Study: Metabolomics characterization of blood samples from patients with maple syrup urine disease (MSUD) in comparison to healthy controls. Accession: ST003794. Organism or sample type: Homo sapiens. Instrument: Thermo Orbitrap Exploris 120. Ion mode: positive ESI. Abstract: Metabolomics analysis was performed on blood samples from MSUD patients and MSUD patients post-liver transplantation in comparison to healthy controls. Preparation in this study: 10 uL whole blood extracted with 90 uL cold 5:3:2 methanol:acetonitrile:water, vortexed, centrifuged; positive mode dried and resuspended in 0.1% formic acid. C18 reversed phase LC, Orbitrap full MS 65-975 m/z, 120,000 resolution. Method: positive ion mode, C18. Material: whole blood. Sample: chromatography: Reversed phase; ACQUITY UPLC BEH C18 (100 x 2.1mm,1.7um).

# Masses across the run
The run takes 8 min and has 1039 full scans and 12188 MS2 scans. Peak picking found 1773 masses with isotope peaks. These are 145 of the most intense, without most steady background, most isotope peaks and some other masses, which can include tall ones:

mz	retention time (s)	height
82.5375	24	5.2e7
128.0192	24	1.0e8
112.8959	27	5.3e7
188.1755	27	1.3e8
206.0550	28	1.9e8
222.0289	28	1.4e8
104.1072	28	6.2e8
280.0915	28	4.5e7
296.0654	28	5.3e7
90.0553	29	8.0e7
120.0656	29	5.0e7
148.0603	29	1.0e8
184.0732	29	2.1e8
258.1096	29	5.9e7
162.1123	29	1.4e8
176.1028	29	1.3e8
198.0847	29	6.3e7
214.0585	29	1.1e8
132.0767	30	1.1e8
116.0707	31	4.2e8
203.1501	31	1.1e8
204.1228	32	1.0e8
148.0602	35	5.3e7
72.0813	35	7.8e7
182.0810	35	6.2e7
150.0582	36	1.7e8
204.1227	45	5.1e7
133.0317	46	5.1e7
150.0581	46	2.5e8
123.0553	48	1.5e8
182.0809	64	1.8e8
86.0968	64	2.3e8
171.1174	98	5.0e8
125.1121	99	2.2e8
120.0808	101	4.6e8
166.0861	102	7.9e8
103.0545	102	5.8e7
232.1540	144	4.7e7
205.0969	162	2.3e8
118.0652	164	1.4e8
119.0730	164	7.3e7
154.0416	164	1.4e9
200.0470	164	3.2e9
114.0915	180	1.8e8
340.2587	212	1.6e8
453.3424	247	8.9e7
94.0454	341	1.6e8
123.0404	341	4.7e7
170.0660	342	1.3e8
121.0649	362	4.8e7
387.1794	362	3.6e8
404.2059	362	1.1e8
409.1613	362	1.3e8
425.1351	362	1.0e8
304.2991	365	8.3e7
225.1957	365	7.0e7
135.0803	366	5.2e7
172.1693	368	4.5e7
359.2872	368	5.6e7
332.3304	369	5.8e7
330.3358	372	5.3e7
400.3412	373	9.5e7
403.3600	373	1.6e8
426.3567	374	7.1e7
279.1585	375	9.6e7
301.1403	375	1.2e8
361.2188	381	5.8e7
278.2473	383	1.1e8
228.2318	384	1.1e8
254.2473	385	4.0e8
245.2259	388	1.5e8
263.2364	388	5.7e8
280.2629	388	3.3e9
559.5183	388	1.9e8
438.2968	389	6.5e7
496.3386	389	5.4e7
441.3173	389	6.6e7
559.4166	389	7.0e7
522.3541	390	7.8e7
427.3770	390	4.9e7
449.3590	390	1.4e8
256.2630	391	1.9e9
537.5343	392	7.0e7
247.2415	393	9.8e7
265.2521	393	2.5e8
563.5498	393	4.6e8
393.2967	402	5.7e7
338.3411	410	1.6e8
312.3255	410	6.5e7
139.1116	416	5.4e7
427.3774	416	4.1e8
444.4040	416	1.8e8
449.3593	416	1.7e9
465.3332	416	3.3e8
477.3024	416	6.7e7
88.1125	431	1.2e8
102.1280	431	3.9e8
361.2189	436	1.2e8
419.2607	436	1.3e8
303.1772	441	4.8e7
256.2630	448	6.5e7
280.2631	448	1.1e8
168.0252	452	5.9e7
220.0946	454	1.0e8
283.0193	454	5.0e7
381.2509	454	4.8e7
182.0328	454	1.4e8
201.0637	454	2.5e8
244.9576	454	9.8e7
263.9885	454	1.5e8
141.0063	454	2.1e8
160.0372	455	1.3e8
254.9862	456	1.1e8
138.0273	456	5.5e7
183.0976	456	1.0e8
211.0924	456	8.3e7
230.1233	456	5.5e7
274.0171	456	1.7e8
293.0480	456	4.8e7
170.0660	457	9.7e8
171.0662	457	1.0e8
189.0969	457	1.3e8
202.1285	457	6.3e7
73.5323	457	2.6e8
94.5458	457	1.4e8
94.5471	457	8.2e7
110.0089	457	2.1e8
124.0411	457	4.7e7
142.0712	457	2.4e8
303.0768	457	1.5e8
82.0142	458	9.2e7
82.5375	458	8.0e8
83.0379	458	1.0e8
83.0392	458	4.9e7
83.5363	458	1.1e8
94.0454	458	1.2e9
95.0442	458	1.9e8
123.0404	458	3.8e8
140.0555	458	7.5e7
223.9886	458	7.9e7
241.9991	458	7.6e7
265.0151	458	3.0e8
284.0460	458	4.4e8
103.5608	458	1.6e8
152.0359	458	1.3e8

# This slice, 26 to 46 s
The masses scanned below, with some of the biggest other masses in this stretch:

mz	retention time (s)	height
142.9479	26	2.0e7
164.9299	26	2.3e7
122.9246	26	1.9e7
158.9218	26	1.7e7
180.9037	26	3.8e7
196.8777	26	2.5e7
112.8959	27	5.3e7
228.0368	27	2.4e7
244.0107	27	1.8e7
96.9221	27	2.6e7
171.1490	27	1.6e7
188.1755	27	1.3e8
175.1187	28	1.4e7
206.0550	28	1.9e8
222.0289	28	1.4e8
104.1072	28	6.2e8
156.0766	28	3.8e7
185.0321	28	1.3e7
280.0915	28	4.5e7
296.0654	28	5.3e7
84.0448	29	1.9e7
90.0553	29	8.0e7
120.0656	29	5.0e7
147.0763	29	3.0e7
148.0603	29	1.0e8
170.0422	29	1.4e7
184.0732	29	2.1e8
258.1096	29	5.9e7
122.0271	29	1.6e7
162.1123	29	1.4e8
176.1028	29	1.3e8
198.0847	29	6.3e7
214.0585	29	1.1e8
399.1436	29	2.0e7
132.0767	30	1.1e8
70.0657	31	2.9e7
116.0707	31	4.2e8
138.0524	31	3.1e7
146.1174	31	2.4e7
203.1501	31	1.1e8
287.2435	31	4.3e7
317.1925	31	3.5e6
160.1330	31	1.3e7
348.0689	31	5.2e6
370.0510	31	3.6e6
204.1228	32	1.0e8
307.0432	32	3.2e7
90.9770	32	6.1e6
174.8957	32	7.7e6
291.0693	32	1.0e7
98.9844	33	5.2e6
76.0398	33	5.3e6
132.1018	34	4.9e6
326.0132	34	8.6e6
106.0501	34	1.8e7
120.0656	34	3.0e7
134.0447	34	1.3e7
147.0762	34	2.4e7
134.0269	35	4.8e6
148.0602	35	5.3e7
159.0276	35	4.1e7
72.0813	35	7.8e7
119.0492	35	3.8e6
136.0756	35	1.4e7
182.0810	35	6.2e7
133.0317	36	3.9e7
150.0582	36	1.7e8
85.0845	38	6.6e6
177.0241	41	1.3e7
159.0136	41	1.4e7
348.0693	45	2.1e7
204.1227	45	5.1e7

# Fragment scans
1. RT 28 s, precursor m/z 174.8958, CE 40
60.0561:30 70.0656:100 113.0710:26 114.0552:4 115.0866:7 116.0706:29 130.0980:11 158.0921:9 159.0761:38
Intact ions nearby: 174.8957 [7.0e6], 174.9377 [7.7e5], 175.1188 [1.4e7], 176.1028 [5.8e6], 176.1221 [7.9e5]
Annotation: No formula scored well. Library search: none. The spectrum may be mixed.

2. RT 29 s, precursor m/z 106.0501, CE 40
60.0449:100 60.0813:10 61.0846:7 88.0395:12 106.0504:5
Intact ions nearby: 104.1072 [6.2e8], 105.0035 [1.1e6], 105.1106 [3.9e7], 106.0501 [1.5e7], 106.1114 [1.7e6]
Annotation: Likely SERINE, NC(CO)C(=O)O (C3H7NO3, [M+H]+). Likely class: Carboxylic acids and derivatives.
Ranked candidates for C3H7NO3 [M+H]+:
- 0.83 SERINE, NC(CO)C(=O)O
- 0.17 something else
Peaks:
- 60.0449: C2H6NO+ (CH2O2 lost)
- 88.0395: C3H6NO2+ (H2O lost)
- 106.0504: precursor

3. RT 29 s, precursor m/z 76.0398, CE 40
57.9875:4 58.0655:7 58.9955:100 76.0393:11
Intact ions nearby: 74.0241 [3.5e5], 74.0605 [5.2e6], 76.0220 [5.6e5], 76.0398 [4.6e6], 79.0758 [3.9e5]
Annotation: Ion formula probably C2H6NO2+. Much of the strong signal is not assigned to this ion.

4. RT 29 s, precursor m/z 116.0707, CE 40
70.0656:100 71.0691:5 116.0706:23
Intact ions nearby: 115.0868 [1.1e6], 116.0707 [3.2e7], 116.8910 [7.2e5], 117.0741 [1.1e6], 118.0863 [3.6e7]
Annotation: The ion is C5H10NO2+. Likely class: Carboxylic acids and derivatives. May be an in-source fragment.
Peaks:
- 70.0656: C4H8N+ (CH2O2 lost)
- 116.0706: precursor

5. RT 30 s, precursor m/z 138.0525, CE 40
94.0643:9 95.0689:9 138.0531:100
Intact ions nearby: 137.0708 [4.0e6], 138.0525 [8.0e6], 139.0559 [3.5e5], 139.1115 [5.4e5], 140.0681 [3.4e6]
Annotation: The ion is C5H9NNaO2+. May be an in-source fragment.

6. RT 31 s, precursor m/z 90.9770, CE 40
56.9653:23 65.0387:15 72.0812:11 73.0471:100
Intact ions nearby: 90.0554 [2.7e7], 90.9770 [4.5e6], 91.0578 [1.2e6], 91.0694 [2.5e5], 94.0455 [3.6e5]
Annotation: Reads as salt cluster ion.

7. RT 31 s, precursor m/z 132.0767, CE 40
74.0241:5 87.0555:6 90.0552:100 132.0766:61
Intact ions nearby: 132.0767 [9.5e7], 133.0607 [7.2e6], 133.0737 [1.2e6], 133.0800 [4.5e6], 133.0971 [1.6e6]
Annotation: Likely Creatine, CN(CC(=O)O)C(=N)N (C4H9N3O2, [M+H]+).
Ranked candidates for C4H9N3O2 [M+H]+:
- 0.88 Creatine, CN(CC(=O)O)C(=N)N
- 0.12 something else
Peaks:
- 74.0241: C2H4NO2+ (C2H6N2 lost)
- 87.0555: C3H7N2O+ (CH3NO lost)
- 90.0552: C3H8NO2+ (CH2N2 lost)
- 132.0766: precursor

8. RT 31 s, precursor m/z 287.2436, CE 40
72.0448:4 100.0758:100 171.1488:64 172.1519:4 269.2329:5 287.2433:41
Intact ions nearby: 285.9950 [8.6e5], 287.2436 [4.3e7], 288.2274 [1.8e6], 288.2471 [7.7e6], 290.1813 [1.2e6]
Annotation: Likely N1,N12-Diacetylspermine, CC(=O)NCCCNCCCCNCCCNC(C)=O (C14H30N4O2, [M+H]+).
Ranked candidates for C14H30N4O2 [M+H]+:
- 0.73 N1,N12-Diacetylspermine, CC(=O)NCCCNCCCCNCCCNC(C)=O
- 0.27 something else
Peaks:
- 72.0448: C3H6NO+
- 100.0758: C5H10NO+ from *CCCNC(C)=O
- 171.1488: C9H19N2O+ from *CCCCNCCCNC(C)=O
- 269.2329: C14H29N4O+ (H2O lost)
- 287.2433: precursor

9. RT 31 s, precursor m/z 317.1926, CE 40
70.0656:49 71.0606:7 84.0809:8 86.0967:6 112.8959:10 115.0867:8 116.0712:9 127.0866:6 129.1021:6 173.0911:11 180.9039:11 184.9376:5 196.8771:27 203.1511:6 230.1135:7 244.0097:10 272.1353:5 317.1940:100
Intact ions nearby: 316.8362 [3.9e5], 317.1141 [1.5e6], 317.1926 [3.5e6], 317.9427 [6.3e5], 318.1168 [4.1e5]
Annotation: By mass alone: 116.0712 C5H10NO2+, 115.0867 C5H11N2O+, 86.0967 C5H12N+, 84.0809 C5H10N+, 71.0606 C3H7N2+, 70.0656 C4H8N+. No formula scored well. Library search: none.

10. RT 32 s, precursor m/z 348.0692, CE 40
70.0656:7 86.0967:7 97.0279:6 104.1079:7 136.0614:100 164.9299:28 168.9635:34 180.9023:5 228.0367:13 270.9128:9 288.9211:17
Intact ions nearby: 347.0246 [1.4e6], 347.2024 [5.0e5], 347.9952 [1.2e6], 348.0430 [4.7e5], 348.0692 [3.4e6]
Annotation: Tentatively adenosine 5'-monophosphate, Nc1ncnc2c1ncn2C1OC(COP(=O)(O)O)C(O)C1O or a related isomer (C10H14N5O7P, [M+H]+).
Ranked candidates for C10H14N5O7P [M+H]+:
- 0.36 adenosine 5'-monophosphate, Nc1ncnc2c1ncn2C1OC(COP(=O)(O)O)C(O)C1O
- 0.07 2'-Adenylic acid, Nc1ncnc2c1ncn2C1OC(CO)C(O)C1OP(=O)(O)O
- 0.03 Alpha-adenosine monophosphate, Nc1ncnc2ncn(C3OC(COP(=O)(O)O)C(O)C3O)c12
- 0.54 something else
Peaks:
- 70.0656: C4H8N+
- 86.0967: C5H12N+
- 97.0279: C5H5O2+

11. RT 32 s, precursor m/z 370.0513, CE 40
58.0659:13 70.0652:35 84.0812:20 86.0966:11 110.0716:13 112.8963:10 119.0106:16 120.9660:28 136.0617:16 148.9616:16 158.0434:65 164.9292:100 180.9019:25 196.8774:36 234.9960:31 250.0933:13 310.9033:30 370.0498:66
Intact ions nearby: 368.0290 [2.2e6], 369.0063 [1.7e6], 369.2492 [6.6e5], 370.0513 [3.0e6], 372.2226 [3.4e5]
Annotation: Appears at about the same time as scan 10, and together they fit one molecule, C10H14N5O7P, as [M+H]+ there and [M+Na]+ here. From this scan alone: By mass alone: 136.0617 C5H6N5+, 110.0716 C5H8N3+, 86.0966 C5H12N+, 84.0812 C5H10N+, 70.0652 C4H8N+. No formula scored well. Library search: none.

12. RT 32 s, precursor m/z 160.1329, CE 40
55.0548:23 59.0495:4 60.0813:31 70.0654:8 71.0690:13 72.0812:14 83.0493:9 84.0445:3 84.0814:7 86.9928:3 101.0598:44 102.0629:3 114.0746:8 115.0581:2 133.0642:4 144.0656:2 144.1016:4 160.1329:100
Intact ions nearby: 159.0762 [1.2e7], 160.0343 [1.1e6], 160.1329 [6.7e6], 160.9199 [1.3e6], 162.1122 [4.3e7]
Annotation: The ion is C8H18NO2+.
Peaks:
- 55.0548: C4H7+
- 59.0495: C3H7O+
- 60.0813: C3H10N+
- 70.0654: C4H8N+ (C4H10O2 lost)
- 72.0812: C4H10N+ (C4H8O2 lost)
- 83.0493: C5H7O+
- 84.0445: C4H6NO+
- 84.0814: C5H10N+ (C3H8O2 lost)
- 101.0598: C5H9O2+ (C3H9N lost)
- 144.1016: C7H14NO2+ (CH4 lost)
- 160.1329: precursor

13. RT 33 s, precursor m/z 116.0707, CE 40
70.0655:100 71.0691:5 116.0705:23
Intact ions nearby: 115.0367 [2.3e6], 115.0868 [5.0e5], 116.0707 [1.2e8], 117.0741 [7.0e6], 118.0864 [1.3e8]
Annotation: The ion is C5H10NO2+. May be an in-source fragment.
Peaks:
- 70.0655: C4H8N+ (CH2O2 lost)
- 116.0705: precursor

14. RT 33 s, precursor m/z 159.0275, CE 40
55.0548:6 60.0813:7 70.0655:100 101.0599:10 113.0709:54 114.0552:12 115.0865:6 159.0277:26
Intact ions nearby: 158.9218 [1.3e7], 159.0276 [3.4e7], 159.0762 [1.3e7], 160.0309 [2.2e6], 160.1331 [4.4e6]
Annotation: The ion is C5H4N4NaO+. May be an in-source fragment. Much of the strong signal is not assigned to this ion.

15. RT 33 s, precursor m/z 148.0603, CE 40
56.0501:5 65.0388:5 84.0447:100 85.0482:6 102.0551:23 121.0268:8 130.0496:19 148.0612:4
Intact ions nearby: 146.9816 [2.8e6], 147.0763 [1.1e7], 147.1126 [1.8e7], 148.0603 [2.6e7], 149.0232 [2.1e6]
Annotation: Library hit: glutamic acid; C5H9NO4; [M+H]+; O=C(O)C(N)CCC(=O)O.
Peaks:
- 56.0501: C3H6N+ (C2H4O4 lost)
- 84.0447: C4H6NO+ (CH2O2 + H2O lost)
- 102.0551: C4H8NO2+ (CH2O2 lost)
- 130.0496: C5H8NO3+ (H2O lost)
- 148.0612: precursor

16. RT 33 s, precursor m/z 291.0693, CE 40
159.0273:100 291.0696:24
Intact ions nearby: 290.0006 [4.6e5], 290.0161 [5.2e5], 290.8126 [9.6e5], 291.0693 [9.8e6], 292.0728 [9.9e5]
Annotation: Likely Inosine, O=c1nc[nH]c2c1ncn2C1OC(CO)C(O)C1O (C10H12N4O5, [M+Na]+). Likely class: Purine nucleosides.
Ranked candidates for C10H12N4O5 [M+Na]+:
- 0.74 Inosine, O=c1nc[nH]c2c1ncn2C1OC(CO)C(O)C1O
- 0.04 Allopurinol riboside, OCC1OC(n2ncc3c(O)ncnc32)C(O)C1O
- 0.22 something else
Peaks:
- 159.0273: C5H4N4NaO+
- 291.0696: precursor

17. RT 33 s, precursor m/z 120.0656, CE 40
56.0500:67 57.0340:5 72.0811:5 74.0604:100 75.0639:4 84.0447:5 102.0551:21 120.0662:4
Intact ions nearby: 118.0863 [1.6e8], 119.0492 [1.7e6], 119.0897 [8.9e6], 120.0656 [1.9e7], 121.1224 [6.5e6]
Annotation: Ion C4H10NO3+, likely [M+H]+ of C4H9NO3; structure open.
Ranked candidates for C4H9NO3 [M+H]+:
- 0.16 threonine, CC(O)C(N)C(=O)O
- 0.84 something else
Peaks:
- 56.0500: C3H6N+ (CH2O2 + H2O lost)
- 57.0340: C3H5O+ (CH5NO2 lost)
- 74.0604: C3H8NO+ (CH2O2 lost)
- 84.0447: C4H6NO+ (2 H2O lost)
- 102.0551: C4H8NO2+ (H2O lost)
- 120.0662: precursor

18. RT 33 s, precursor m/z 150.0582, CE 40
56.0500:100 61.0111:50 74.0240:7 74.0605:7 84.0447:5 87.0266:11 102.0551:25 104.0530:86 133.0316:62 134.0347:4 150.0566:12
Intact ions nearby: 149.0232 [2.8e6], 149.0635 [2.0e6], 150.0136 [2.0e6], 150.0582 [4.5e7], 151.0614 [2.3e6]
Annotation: Level 2: Methionine | C5H11NO2S | [M+H]+ | OC(=O)C(N)CCSC.
Peaks:
- 56.0500: C3H6N+ (C2H6O2S lost)
- 61.0111: C2H5S+ (C3H7NO2 lost)
- 74.0240: C2H4NO2+ (C3H8S lost)
- 74.0605: C3H8NO+ (C2H4OS lost)
- 84.0447: C4H6NO+
- 87.0266: C4H7S+ (CH5NO2 lost)
- 102.0551: C4H8NO2+ (CH4S lost)
- 104.0530: C4H10NS+ (CH2O2 lost)
- 133.0316: C5H9O2S+ (NH3 lost)

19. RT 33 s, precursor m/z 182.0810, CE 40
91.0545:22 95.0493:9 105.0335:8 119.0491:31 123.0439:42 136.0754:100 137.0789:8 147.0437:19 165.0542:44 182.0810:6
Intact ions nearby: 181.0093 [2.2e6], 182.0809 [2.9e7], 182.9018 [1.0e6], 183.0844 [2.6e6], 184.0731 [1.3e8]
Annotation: The ion is C9H12NO3+.
Peaks:
- 91.0545: C7H7+ (C2H5NO3 lost)
- 95.0493: C6H7O+ (C3H5NO2 lost)
- 105.0335: C7H5O+ (C2H7NO2 lost)
- 119.0491: C8H7O+ (CH5NO2 lost)
- 123.0439: C7H7O2+ (C2H5NO lost)
- 136.0754: C8H10NO+ (CH2O2 lost)
- 147.0437: C9H7O2+ (H2O + NH3 lost)
- 165.0542: C9H9O3+ (NH3 lost)
- 182.0810: precursor

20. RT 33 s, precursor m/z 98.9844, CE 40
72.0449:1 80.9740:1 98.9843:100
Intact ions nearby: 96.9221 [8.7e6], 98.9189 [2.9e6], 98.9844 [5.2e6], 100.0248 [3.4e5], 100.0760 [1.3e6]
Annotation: The ion is H4O4P+. May be an in-source fragment.
Peaks:
- 80.9740: H2O3P+ (H2O lost)
- 98.9843: precursor

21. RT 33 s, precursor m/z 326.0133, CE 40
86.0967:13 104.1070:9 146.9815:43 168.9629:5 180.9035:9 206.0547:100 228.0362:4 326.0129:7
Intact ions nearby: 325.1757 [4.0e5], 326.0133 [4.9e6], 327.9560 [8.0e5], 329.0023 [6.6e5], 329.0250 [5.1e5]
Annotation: By mass alone: 104.1070 C5H14NO+, 86.0967 C5H12N+. No formula scored well. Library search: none.

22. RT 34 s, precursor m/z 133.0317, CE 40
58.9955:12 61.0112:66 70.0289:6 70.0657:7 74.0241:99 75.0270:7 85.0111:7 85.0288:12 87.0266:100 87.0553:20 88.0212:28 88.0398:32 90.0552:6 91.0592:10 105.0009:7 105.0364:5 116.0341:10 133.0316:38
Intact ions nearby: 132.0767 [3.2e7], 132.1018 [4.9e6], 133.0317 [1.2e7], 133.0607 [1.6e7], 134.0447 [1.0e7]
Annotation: Comes out with scan 18, and the two masses fit one molecule, C5H11NO2S, as [M+H]+ there and [M+H-NH3]+ here. The ion is then C5H9O2S+.
Peaks:
- 58.9955: C2H3S+ (C3H6O2 lost)
- 61.0112: C2H5S+ (C3H4O2 lost)
- 85.0111: C4H5S+ (CH4O2 lost)
- 85.0288: C4H5O2+ (CH4S lost)
- 87.0266: C4H7S+ (CH2O2 lost)
- 105.0009: C3H5O2S+ (C2H4 lost)
- 105.0364: C4H9OS+ (CO lost)
- 133.0316: precursor

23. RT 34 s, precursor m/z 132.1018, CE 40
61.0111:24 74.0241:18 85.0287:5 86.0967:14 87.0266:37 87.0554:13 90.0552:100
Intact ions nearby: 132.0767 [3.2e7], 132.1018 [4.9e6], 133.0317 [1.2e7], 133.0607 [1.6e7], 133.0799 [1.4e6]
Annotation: Ion C6H14NO2+, likely [M+H]+ of C6H13NO2; structure open. Likely class: Carboxylic acids and derivatives.
Ranked candidates for C6H13NO2 [M+H]+:
- 0.05 2-(propan-2-ylamino)propanoic acid, CC(C)NC(C)C(=O)O
- 0.05 Leucine, CC(C)CC(N)C(=O)O
- 0.90 something else
Peaks:
- 74.0241: C2H4NO2+ (C4H10 lost)
- 86.0967: C5H12N+ (CH2O2 lost)
- 90.0552: C3H8NO2+ (C3H6 lost)

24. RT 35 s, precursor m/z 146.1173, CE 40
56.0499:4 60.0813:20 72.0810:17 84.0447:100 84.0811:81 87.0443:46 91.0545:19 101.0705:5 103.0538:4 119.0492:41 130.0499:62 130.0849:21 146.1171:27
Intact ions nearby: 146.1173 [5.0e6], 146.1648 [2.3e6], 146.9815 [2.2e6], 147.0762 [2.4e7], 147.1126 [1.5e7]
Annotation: The ion is C7H16NO2+.
Peaks:
- 56.0499: C3H6N+ (C4H10O2 lost)
- 60.0813: C3H10N+ (C4H6O2 lost)
- 72.0810: C4H10N+ (C3H6O2 lost)
- 84.0447: C4H6NO+
- 84.0811: C5H10N+ (C2H6O2 lost)
- 87.0443: C4H7O2+ (C3H9N lost)
- 146.1171: precursor

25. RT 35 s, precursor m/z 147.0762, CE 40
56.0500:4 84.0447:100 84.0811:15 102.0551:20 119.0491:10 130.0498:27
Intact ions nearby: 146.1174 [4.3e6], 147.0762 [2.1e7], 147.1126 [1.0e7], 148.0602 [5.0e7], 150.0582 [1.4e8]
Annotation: [M+H]+, C5H10N2O3, C(N)(=O)CCC(N)C(=O)O, Glutamine [level 2].
Peaks:
- 56.0500: C3H6N+ (C2H5NO3 lost)
- 84.0447: C4H6NO+ (CH5NO2 lost)
- 102.0551: C4H8NO2+ (CH3NO lost)
- 130.0498: C5H8NO3+ (NH3 lost)

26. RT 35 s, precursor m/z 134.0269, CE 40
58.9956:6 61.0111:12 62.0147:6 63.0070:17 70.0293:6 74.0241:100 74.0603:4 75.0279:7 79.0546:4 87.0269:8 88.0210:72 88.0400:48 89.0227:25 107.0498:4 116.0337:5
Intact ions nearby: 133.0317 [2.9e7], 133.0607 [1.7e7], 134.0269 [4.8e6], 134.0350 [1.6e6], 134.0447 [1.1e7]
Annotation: Losses from the precursor: CH2O2 to 88.0210. By mass alone: 74.0241 C2H4NO2+, 70.0293 C3H4NO+. No formula scored well. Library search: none. The spectrum may be mixed.

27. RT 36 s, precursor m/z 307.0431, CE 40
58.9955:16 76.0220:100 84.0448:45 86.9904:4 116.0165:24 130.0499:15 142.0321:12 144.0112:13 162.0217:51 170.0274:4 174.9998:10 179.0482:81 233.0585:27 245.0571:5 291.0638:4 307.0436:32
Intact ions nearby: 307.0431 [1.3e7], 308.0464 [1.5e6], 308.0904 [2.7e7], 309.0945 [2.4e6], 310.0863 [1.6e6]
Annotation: Comes out with scan 16, and the two masses fit one molecule, C10H12N4O5, as [M+Na]+ there and [M+K]+ here. The ion is then C10H12KN4O5+.

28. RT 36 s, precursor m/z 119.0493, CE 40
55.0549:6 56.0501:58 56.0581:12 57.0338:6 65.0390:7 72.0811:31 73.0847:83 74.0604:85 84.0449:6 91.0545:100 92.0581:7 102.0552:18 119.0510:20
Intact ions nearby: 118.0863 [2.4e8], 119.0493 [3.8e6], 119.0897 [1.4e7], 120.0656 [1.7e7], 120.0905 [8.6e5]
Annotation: Elutes with scan 19, which has this ion among its fragments, so it may be a piece broken off in the ion source. Without that clue: The ion is C8H7O+. May be an in-source fragment. Much of the strong signal is not assigned to this ion. The spectrum may be mixed.

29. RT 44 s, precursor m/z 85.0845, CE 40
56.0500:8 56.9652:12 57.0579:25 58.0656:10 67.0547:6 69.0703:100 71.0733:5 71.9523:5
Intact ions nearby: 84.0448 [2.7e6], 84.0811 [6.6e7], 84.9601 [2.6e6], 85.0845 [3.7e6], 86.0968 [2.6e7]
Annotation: No formula scored well. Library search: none. The spectrum may be mixed.

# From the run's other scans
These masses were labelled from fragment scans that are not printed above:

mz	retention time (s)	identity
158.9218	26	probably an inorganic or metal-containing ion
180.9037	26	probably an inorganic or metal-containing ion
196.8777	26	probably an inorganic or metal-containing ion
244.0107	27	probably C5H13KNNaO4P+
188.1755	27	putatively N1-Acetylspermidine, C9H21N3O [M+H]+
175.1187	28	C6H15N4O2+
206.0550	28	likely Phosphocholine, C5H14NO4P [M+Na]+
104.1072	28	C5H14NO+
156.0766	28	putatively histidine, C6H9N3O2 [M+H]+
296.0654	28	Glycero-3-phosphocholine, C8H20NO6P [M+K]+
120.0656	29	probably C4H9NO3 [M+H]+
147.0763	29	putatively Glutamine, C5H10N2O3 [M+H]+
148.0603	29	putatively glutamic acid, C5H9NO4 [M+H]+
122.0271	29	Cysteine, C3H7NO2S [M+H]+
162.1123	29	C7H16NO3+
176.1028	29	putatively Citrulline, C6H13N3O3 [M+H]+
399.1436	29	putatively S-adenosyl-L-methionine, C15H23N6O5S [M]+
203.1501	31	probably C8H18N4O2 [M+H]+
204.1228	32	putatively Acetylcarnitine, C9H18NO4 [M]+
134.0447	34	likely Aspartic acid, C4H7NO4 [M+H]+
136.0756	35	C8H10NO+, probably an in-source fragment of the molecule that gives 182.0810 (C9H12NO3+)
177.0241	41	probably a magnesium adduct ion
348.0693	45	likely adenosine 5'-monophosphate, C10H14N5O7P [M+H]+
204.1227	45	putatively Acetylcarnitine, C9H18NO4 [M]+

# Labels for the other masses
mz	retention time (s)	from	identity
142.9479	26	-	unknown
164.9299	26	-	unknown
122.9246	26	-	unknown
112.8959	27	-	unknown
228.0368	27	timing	probably [M+2Na-H]+ of the molecule that gives 206.0550 (likely Phosphocholine)
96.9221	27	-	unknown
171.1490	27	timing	probably [M+H-NH3]+ of the molecule that gives 188.1755 (putatively N1-Acetylspermidine)
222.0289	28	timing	probably [M+K]+ of the molecule that gives 206.0550 (likely Phosphocholine)
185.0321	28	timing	probably [M+K]+ of the molecule that gives 147.0763 (putatively Glutamine)
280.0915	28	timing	probably [M+Na]+ of the molecule that gives 296.0654 (Glycero-3-phosphocholine)
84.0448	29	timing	probably [M+H-2H2O]+ of the molecule that gives 120.0656 (C4H9NO3)
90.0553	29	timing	probably an in-source fragment of the molecule that gives 132.0767 (likely Creatine)
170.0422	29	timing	probably [M+Na]+ of the molecule that gives 148.0603 (putatively glutamic acid)
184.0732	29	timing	probably [M+H]+ of the molecule that gives 206.0550 (likely Phosphocholine)
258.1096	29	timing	probably [M+H]+ of the molecule that gives 296.0654 (Glycero-3-phosphocholine)
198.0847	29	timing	probably [M+Na]+ of the molecule that gives 176.1028 (putatively Citrulline)
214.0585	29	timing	probably [M+K]+ of the molecule that gives 176.1028 (putatively Citrulline)
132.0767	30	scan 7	likely Creatine, C4H9N3O2 [M+H]+
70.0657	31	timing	probably an in-source fragment of the molecule that gives 116.0707 (C5H10NO2+)
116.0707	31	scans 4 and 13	C5H10NO2+
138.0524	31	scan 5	probably C5H9NNaO2+
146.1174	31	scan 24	C7H16NO2+
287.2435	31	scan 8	likely N1,N12-Diacetylspermine, C14H30N4O2 [M+H]+
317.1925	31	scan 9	unknown
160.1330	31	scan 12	C8H18NO2+
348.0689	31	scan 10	tentatively adenosine 5'-monophosphate or an isomer, C10H14N5O7P [M+H]+
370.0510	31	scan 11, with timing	probably [M+Na]+ of the molecule that gives 348.0689 (tentatively adenosine 5'-monophosphate or an isomer)
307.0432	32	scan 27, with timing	probably [M+K]+ of the molecule that gives 291.0693 (likely Inosine)
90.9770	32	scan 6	probably a salt cluster ion
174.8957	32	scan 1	unknown
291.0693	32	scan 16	likely Inosine, C10H12N4O5 [M+Na]+
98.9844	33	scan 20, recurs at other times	probably H4O4P+ (perhaps background, or a peak's tail)
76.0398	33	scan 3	tentatively C2H6NO2+ (the spectrum may be mixed)
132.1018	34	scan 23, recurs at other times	probably C6H13NO2 [M+H]+ (perhaps background, or a peak's tail)
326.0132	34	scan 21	unknown
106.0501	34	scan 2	likely SERINE, C3H7NO3 [M+H]+
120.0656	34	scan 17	probably C4H9NO3 [M+H]+
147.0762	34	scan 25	putatively Glutamine, C5H10N2O3 [M+H]+
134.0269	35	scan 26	unknown
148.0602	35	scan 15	putatively glutamic acid, C5H9NO4 [M+H]+
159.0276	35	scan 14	probably C5H4N4NaO+ (the spectrum may be mixed)
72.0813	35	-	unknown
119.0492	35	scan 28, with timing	C8H7O+, probably an in-source fragment of the molecule that gives 182.0810 (C9H12NO3+)
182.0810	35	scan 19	C9H12NO3+
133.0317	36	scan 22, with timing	probably [M+H-NH3]+ of the molecule that gives 150.0582 (putatively Methionine)
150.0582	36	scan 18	putatively Methionine, C5H11NO2S [M+H]+
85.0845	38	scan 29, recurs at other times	unknown (perhaps background, or a peak's tail)
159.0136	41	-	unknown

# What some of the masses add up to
- At 27 s, 2 masses probably come from one molecule, putatively N1-Acetylspermidine (C9H21N3O): 188.1755 [M+H]+ and 171.1490 [M+H-NH3]+.
- At 28 s, 4 masses probably come from one molecule, likely Phosphocholine (C5H14NO4P): 206.0550 [M+Na]+, 184.0732 [M+H]+, 222.0289 [M+K]+ and 228.0368 [M+2Na-H]+.
- At 28 s, 3 masses probably come from one molecule, Glycero-3-phosphocholine (C8H20NO6P): 296.0654 [M+K]+, 258.1096 [M+H]+ and 280.0915 [M+Na]+.
- At 29 s, 2 masses probably come from one molecule, putatively glutamic acid (C5H9NO4): 148.0603 [M+H]+ and 170.0422 [M+Na]+.
- At 29 s, 2 masses probably come from one molecule, putatively Glutamine (C5H10N2O3): 147.0763 [M+H]+ and 185.0321 [M+K]+.
- At 29 s, 2 masses probably come from one molecule, C4H9NO3: 120.0656 [M+H]+ and 84.0448 [M+H-2H2O]+.
- At 29 s, 3 masses probably come from one molecule, putatively Citrulline (C6H13N3O3): 176.1028 [M+H]+, 198.0847 [M+Na]+ and 214.0585 [M+K]+.
- At 30 s, 2 masses probably come from one molecule, likely Creatine (C4H9N3O2): 132.0767 [M+H]+ and 90.0553 fragment.
- At 31 s, 2 masses probably come from one molecule, tentatively adenosine 5'-monophosphate or an isomer (C10H14N5O7P): 348.0689 [M+H]+ and 370.0510 [M+Na]+.
- At 32 s, 2 masses probably come from one molecule, likely Inosine (C10H12N4O5): 291.0693 [M+Na]+ and 307.0432 [M+K]+.
- At 36 s, 2 masses probably come from one molecule, putatively Methionine (C5H11NO2S): 150.0582 [M+H]+ and 133.0317 [M+H-NH3]+.